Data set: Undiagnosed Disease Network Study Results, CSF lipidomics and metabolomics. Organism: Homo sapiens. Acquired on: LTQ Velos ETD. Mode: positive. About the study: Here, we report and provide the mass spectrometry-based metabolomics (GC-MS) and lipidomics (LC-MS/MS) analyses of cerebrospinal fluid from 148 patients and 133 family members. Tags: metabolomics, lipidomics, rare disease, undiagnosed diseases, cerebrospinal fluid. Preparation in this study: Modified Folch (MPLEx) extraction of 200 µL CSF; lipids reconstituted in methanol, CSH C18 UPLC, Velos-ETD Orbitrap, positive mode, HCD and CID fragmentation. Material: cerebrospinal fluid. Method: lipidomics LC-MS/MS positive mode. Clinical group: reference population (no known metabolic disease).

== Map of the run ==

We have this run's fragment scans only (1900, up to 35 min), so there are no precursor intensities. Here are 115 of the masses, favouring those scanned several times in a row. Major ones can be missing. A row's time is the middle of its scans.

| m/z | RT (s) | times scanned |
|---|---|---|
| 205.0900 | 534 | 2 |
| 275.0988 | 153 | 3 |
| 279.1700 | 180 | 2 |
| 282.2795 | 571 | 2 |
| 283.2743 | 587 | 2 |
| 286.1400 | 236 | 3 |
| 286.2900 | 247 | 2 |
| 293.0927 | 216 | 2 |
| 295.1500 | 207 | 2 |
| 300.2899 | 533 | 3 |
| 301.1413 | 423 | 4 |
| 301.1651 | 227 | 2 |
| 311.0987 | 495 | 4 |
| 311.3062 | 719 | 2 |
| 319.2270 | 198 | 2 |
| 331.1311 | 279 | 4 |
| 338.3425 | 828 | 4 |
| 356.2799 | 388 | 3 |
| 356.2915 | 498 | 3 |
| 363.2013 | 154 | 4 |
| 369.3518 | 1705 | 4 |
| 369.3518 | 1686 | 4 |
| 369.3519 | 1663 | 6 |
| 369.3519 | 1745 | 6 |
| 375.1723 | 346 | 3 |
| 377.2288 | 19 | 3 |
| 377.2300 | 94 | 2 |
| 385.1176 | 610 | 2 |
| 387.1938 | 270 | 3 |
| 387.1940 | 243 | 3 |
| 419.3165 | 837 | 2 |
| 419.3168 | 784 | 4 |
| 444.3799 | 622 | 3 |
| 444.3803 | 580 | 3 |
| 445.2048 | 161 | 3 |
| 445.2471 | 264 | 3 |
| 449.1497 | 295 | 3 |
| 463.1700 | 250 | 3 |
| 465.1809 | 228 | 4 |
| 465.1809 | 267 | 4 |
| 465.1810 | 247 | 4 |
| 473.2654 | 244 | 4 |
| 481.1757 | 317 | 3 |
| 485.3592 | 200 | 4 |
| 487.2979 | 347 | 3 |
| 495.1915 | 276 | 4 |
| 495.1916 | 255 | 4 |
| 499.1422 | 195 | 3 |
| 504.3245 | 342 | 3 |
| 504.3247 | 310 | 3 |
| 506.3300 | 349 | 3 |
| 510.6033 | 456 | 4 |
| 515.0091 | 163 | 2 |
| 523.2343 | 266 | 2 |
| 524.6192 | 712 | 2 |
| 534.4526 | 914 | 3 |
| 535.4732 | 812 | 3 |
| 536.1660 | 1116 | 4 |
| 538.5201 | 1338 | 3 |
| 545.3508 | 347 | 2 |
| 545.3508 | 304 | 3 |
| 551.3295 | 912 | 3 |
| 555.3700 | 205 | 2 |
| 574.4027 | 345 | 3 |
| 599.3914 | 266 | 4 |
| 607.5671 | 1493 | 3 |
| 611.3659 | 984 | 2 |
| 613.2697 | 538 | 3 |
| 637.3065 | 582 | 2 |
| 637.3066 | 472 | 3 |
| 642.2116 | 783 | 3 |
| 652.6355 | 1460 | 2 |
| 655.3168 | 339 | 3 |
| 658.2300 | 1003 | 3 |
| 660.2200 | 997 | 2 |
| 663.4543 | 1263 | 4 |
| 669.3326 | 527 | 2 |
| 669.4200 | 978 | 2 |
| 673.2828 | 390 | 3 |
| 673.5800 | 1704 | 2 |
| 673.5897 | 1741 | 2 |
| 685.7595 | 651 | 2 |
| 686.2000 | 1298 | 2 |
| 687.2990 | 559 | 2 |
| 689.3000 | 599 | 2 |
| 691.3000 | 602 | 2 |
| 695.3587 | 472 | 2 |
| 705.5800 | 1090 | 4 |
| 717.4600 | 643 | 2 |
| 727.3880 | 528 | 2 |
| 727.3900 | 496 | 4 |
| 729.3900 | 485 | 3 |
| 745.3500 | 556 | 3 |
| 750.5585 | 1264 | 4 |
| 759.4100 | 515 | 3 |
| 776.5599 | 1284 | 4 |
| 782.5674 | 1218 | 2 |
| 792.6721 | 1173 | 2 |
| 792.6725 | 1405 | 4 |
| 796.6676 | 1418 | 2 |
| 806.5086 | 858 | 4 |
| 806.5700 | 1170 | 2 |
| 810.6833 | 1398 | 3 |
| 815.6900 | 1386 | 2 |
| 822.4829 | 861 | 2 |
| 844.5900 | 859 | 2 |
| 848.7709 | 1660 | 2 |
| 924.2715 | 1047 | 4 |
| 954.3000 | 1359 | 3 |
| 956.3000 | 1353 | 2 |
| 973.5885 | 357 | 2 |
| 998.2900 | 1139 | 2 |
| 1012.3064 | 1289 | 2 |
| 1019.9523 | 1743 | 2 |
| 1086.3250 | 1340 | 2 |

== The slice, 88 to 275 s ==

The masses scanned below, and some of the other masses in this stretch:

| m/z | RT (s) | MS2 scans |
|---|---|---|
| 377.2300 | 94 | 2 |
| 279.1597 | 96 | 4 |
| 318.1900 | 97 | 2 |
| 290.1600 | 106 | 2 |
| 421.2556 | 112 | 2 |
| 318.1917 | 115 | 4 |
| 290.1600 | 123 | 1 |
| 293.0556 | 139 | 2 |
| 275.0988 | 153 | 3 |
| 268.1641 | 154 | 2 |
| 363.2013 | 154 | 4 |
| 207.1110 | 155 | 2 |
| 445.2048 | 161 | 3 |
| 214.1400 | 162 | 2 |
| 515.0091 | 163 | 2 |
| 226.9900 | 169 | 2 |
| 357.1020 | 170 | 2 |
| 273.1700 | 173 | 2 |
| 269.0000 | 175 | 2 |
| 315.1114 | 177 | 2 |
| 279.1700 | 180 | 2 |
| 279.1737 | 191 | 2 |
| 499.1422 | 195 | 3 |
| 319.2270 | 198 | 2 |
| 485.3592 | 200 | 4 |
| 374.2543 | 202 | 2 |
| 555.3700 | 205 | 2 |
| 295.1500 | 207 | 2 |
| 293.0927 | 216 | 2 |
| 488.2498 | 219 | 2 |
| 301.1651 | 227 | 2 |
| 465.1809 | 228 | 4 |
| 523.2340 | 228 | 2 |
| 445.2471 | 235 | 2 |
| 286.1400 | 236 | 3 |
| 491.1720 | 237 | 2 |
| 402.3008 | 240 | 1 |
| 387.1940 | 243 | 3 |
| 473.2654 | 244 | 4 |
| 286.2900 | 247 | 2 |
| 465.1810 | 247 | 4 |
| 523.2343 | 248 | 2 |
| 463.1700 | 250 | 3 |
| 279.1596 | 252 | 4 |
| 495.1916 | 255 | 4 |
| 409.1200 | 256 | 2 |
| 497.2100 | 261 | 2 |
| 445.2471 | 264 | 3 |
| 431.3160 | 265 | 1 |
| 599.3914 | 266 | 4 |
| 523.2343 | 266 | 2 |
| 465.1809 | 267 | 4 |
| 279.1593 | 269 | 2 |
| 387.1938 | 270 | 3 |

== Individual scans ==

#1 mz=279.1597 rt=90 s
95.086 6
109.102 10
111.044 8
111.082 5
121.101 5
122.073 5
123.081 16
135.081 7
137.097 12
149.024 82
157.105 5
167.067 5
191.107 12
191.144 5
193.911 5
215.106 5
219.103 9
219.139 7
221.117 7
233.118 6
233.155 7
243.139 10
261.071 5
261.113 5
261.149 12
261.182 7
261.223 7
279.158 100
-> Peaks explained: 149.024 C8H5O3+, 123.081 C8H11O+. Ion formula C16H23O4+; adduct and structure open. Confidence 1.00.

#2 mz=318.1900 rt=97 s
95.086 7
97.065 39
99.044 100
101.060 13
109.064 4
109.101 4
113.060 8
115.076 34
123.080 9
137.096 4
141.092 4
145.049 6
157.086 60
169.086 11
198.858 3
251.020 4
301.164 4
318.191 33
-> Fragments: 157.086 C8H13O3+, 99.044 C5H7O2+, 97.065 C6H9O+. Likely formula C15H24O6 ([M+NH4]+, ion C15H28NO6+). Confidence 0.93.

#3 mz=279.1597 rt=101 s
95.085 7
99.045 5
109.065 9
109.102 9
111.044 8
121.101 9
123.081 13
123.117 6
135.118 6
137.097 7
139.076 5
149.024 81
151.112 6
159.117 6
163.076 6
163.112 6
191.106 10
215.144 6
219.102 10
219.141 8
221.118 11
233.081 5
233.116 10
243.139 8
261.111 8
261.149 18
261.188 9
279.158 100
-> Assigned ions: 261.149 C16H21O3+, 221.118 C13H17O3+, 219.102 C13H15O3+, 149.024 C8H5O3+, 123.081 C8H11O+, 121.101 C9H13+. Likely formula C16H22O4 ([M+H]+, ion C16H23O4+). Confidence 0.92.

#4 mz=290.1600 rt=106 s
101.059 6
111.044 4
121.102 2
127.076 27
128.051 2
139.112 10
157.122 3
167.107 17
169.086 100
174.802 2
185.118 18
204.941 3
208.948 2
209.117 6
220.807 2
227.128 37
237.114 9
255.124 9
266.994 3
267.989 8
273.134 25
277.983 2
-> Assigned ions: 273.134 C13H21O6+, 227.128 C12H19O4+, 185.118 C10H17O3+, 169.086 C9H13O3+, 167.107 C10H15O2+, 127.076 C7H11O2+. Ion formula C13H24NO6+; adduct and structure open. Confidence 0.99.

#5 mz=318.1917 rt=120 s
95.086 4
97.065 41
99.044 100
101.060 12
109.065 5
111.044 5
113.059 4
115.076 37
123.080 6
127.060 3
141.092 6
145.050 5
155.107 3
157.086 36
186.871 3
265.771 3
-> Assigned ions: 99.044 C5H7O2+, 97.065 C6H9O+. Likely formula C15H24O6 ([M+NH4]+, ion C15H28NO6+). Confidence 0.93.

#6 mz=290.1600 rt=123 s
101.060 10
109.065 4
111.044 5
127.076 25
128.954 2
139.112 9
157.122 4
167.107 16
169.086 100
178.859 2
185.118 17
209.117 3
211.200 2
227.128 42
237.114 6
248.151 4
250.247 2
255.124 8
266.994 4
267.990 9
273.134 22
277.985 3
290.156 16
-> Fragments: 273.134 C13H21O6+, 227.128 C12H19O4+, 185.118 C10H17O3+, 169.086 C9H13O3+, 167.107 C10H15O2+, 127.076 C7H11O2+. Ion formula C13H24NO6+; adduct and structure open. Confidence 0.99.

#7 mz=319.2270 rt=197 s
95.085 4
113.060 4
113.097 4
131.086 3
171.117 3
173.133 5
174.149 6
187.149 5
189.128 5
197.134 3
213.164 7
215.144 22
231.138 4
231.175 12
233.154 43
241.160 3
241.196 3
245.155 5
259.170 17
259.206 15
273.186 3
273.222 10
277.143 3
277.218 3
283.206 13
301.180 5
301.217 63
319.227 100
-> Assigned product ions: 301.217 C20H29O2+, 259.170 C17H23O2+, 233.154 C15H21O2+, 215.144 C15H19O+. Ion formula C20H31O3+; adduct and structure open. Confidence 1.00.

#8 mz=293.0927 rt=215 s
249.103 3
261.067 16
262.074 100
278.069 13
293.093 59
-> Likely formula C17H12N2O3 ([M+H]+, ion C17H13N2O3+). Confidence 0.95.
Structure candidates for C17H12N2O3 [M+H]+, most likely first:
  COn1c(O)c(C2=Nc3ccccc3C2=O)c2ccccc21 (in silico) 0.14
  COn1c(O)c(C2=c3ccccc3=NC2=O)c2ccccc21 (in silico) 0.08
  something else 0.78

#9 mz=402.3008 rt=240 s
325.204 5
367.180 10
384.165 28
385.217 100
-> Ion formula probably C25H40NO3+.

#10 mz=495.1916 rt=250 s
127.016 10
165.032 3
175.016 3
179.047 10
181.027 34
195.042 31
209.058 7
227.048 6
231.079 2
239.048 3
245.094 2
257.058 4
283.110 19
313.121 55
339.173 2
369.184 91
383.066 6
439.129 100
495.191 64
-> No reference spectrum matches. Tentative formulas, best first: C21H37O9P2+ 0.83. Top candidate: [M+H]+ of C21H36O9P2. Under C21H37O9P2+: assigned ions: 439.129 C17H29O9P2+, 369.184 C19H30O5P+, 313.121 C15H22O5P+, 283.110 C14H20O4P+, 195.042 C6H12O5P+, 181.027 C5H10O5P+. Mass differences fit C4H8 to 439.129.

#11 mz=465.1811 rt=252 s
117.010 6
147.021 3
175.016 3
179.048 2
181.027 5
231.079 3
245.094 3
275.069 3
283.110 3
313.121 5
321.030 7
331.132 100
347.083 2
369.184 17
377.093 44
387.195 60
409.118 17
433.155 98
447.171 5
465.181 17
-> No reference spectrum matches. Tentative formulas, best first: C20H35O8P2+ 0.63. Top candidate: [M+H]+ of C20H34O8P2. Under C20H35O8P2+: fragments: 433.155 C19H31O7P2+, 409.118 C16H27O8P2+, 377.093 C15H23O7P2+. Mass differences fit CH4O to 433.155, C4H8 to 409.118.

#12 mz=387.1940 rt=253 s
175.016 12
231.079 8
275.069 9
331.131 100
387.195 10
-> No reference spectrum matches. Tentative formulas, best first: C19H32O6P+ 0.39. Mass differences fit C4H8 to 331.131.

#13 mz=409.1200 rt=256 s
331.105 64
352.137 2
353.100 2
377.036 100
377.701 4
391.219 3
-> Likely metal adduct ion. A better scan would help confirm this. Confidence 0.79.

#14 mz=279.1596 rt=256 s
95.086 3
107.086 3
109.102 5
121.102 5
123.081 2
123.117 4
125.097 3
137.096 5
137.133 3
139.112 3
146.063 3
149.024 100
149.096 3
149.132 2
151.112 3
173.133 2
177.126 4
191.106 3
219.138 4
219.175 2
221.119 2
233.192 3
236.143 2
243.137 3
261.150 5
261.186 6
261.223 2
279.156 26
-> Assigned ions: 261.150 C16H21O3+, 149.024 C8H5O3+. Likely formula C16H22O4 ([M+H]+, ion C16H23O4+). Confidence 1.00.
Structure candidates for C16H22O4 [M+H]+, most likely first:
  Dibutyl phthalate, CCCCOC(=O)c1ccccc1C(=O)OCCCC 0.27
  Octyl hydrogen phthalate, CCCCCCCCOC(=O)c1ccccc1C(=O)O 0.09
  Diisobutyl phthalate, CC(C)COC(=O)c1ccccc1C(=O)OCC(C)C 0.07
  MEHP, CCCCC(CC)COC(=O)c1ccccc1C(=O)O 0.07
  Di-tert-butyl phthalate, CC(C)(C)OC(=O)c1ccccc1C(=O)OC(C)(C)C 0.03
  something else 0.47

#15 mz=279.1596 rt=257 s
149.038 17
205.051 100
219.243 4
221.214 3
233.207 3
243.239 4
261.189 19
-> Ion formula C16H23O4+; adduct and structure open. A better scan would help confirm this. Some main peaks are unassigned, so the spectrum may be mixed.

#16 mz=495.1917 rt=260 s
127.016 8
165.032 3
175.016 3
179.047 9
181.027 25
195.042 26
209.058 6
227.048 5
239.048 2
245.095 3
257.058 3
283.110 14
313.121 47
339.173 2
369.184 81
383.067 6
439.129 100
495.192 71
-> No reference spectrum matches. Tentative formulas, best first: C21H37O9P2+ 0.83. Top candidate: [M+H]+ of C21H36O9P2. Under C21H37O9P2+: fragment formulas: 439.129 C17H29O9P2+, 369.184 C19H30O5P+, 313.121 C15H22O5P+. Mass differences fit C4H8 to 439.129.

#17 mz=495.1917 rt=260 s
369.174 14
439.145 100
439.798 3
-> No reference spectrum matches. Tentative formulas, best first: C22H31N4O7S+ 0.18.

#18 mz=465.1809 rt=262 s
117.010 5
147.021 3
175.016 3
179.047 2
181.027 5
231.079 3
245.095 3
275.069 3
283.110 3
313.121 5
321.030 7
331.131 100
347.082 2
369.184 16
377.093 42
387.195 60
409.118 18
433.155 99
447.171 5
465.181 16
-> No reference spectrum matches. Tentative formulas, best first: C20H35O8P2+ 0.64. Top candidate: [M+H]+ of C20H34O8P2. Under C20H35O8P2+: assigned ions: 447.171 C20H33O7P2+, 433.155 C19H31O7P2+, 409.118 C16H27O8P2+, 377.093 C15H23O7P2+, 369.184 C19H30O5P+, 321.030 C11H15O7P2+. Mass differences fit CH4O to 433.155, C4H8 to 409.118.

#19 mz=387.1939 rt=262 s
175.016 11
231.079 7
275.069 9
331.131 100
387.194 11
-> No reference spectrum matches. Tentative formulas, best first: C19H32O6P+ 0.46. Mass differences fit C4H8 to 331.131.

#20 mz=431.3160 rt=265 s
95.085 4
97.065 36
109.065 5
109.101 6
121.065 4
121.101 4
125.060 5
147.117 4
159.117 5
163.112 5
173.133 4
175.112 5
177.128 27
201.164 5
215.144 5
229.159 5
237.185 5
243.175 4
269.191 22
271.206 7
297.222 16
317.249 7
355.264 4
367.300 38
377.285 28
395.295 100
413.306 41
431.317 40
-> Peaks explained: 413.306 C27H41O3+, 395.295 C27H39O2+, 367.300 C26H39O+. Level 3: C27H42O4 | [M+H]+ | CC12CCC(=O)C=C1CC(O)C1C2CCC2(C)C(C(C)CCCC(C)C(=O)O)CCC12 or isomer Could also be CC(CCCC(C)C1CCC2C3C(O)C=C4CC(=O)CCC4(C)C3CCC12C)C(=O)O.

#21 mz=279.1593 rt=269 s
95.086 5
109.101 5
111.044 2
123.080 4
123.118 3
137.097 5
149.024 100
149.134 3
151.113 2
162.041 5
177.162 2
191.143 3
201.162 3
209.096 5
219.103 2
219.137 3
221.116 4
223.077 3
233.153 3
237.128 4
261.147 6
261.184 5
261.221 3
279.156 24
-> Assigned ions: 209.096 C15H13O+, 149.024 C8H5O3+, 137.097 C9H13O+, 109.101 C8H13+, 95.086 C7H11+. Likely formula C16H22O4 ([M+H]+, ion C16H23O4+). Confidence 0.94.

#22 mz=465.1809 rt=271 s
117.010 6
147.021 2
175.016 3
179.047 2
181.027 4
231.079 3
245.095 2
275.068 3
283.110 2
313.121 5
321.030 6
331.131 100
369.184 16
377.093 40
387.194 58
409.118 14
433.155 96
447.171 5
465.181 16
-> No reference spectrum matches. Tentative formulas, best first: C20H35O8P2+ 0.63. Top candidate: [M+H]+ of C20H34O8P2. Under C20H35O8P2+: assigned ions: 433.155 C19H31O7P2+, 377.093 C15H23O7P2+. Mass differences fit CH4O to 433.155, C4H8 to 409.118.

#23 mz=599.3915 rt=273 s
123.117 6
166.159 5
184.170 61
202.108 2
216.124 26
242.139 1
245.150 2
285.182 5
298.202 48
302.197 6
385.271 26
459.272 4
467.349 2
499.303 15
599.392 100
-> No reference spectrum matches. Tentative formulas, best first: C31H55N2O9+ 0.69. Under C31H55N2O9+: peaks explained: 298.202 C16H28NO4+, 184.170 C11H22NO+.

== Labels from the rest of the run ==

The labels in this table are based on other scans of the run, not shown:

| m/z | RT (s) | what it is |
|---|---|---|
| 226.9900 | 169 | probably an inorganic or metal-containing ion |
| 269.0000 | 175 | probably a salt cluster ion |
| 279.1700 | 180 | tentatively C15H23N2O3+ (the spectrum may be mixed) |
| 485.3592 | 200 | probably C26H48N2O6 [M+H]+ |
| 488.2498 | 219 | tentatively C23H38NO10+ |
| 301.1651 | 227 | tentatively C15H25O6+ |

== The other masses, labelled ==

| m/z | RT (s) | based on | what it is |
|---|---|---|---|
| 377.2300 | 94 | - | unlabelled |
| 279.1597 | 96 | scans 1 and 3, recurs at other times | probably C16H22O4 [M+H]+ (perhaps background, or a peak's tail) |
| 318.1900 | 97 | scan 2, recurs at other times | probably C15H24O6 [M+NH4]+ (perhaps background, or a peak's tail) |
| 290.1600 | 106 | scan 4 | C13H24NO6+ |
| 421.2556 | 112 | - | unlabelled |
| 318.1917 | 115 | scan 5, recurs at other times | probably C15H24O6 [M+NH4]+ (perhaps background, or a peak's tail) |
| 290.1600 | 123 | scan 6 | C13H24NO6+ |
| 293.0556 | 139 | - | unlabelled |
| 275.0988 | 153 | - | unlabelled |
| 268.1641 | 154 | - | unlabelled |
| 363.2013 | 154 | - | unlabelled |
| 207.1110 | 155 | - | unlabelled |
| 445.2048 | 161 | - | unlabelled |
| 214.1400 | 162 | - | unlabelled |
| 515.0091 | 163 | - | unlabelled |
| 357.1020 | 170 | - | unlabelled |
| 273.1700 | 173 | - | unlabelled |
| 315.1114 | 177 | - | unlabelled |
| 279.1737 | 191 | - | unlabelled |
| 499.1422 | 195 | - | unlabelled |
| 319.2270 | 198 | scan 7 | C20H31O3+ |
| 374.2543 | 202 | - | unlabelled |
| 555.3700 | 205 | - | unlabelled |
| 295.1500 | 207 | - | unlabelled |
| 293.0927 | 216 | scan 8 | probably C17H12N2O3 [M+H]+ |
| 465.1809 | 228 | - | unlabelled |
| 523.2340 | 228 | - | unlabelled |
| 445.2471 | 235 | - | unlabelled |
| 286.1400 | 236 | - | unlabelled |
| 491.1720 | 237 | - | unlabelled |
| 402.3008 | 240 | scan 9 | tentatively C25H40NO3+ |
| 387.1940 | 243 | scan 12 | unlabelled |
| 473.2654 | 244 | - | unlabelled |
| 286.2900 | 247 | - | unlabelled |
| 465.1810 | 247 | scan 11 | unlabelled |
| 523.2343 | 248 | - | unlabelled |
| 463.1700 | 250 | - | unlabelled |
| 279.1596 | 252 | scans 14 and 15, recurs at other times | probably C16H22O4 [M+H]+ (perhaps background, or a peak's tail) |
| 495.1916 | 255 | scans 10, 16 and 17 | unlabelled |
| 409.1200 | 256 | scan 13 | probably a metal adduct ion |
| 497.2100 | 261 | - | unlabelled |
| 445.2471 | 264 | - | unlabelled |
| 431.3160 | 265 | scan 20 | tentatively CC(CCCC(C)C1CCC2C3C(O)CC4=CC(=O)CCC4(C)C3CCC12C)C(=O)O or an isomer, C27H42O4 [M+H]+ |
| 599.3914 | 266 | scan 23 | unlabelled |
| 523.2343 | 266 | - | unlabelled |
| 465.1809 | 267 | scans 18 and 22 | unlabelled |
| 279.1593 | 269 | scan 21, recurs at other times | probably C16H22O4 [M+H]+ (perhaps background, or a peak's tail) |
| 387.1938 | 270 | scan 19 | unlabelled |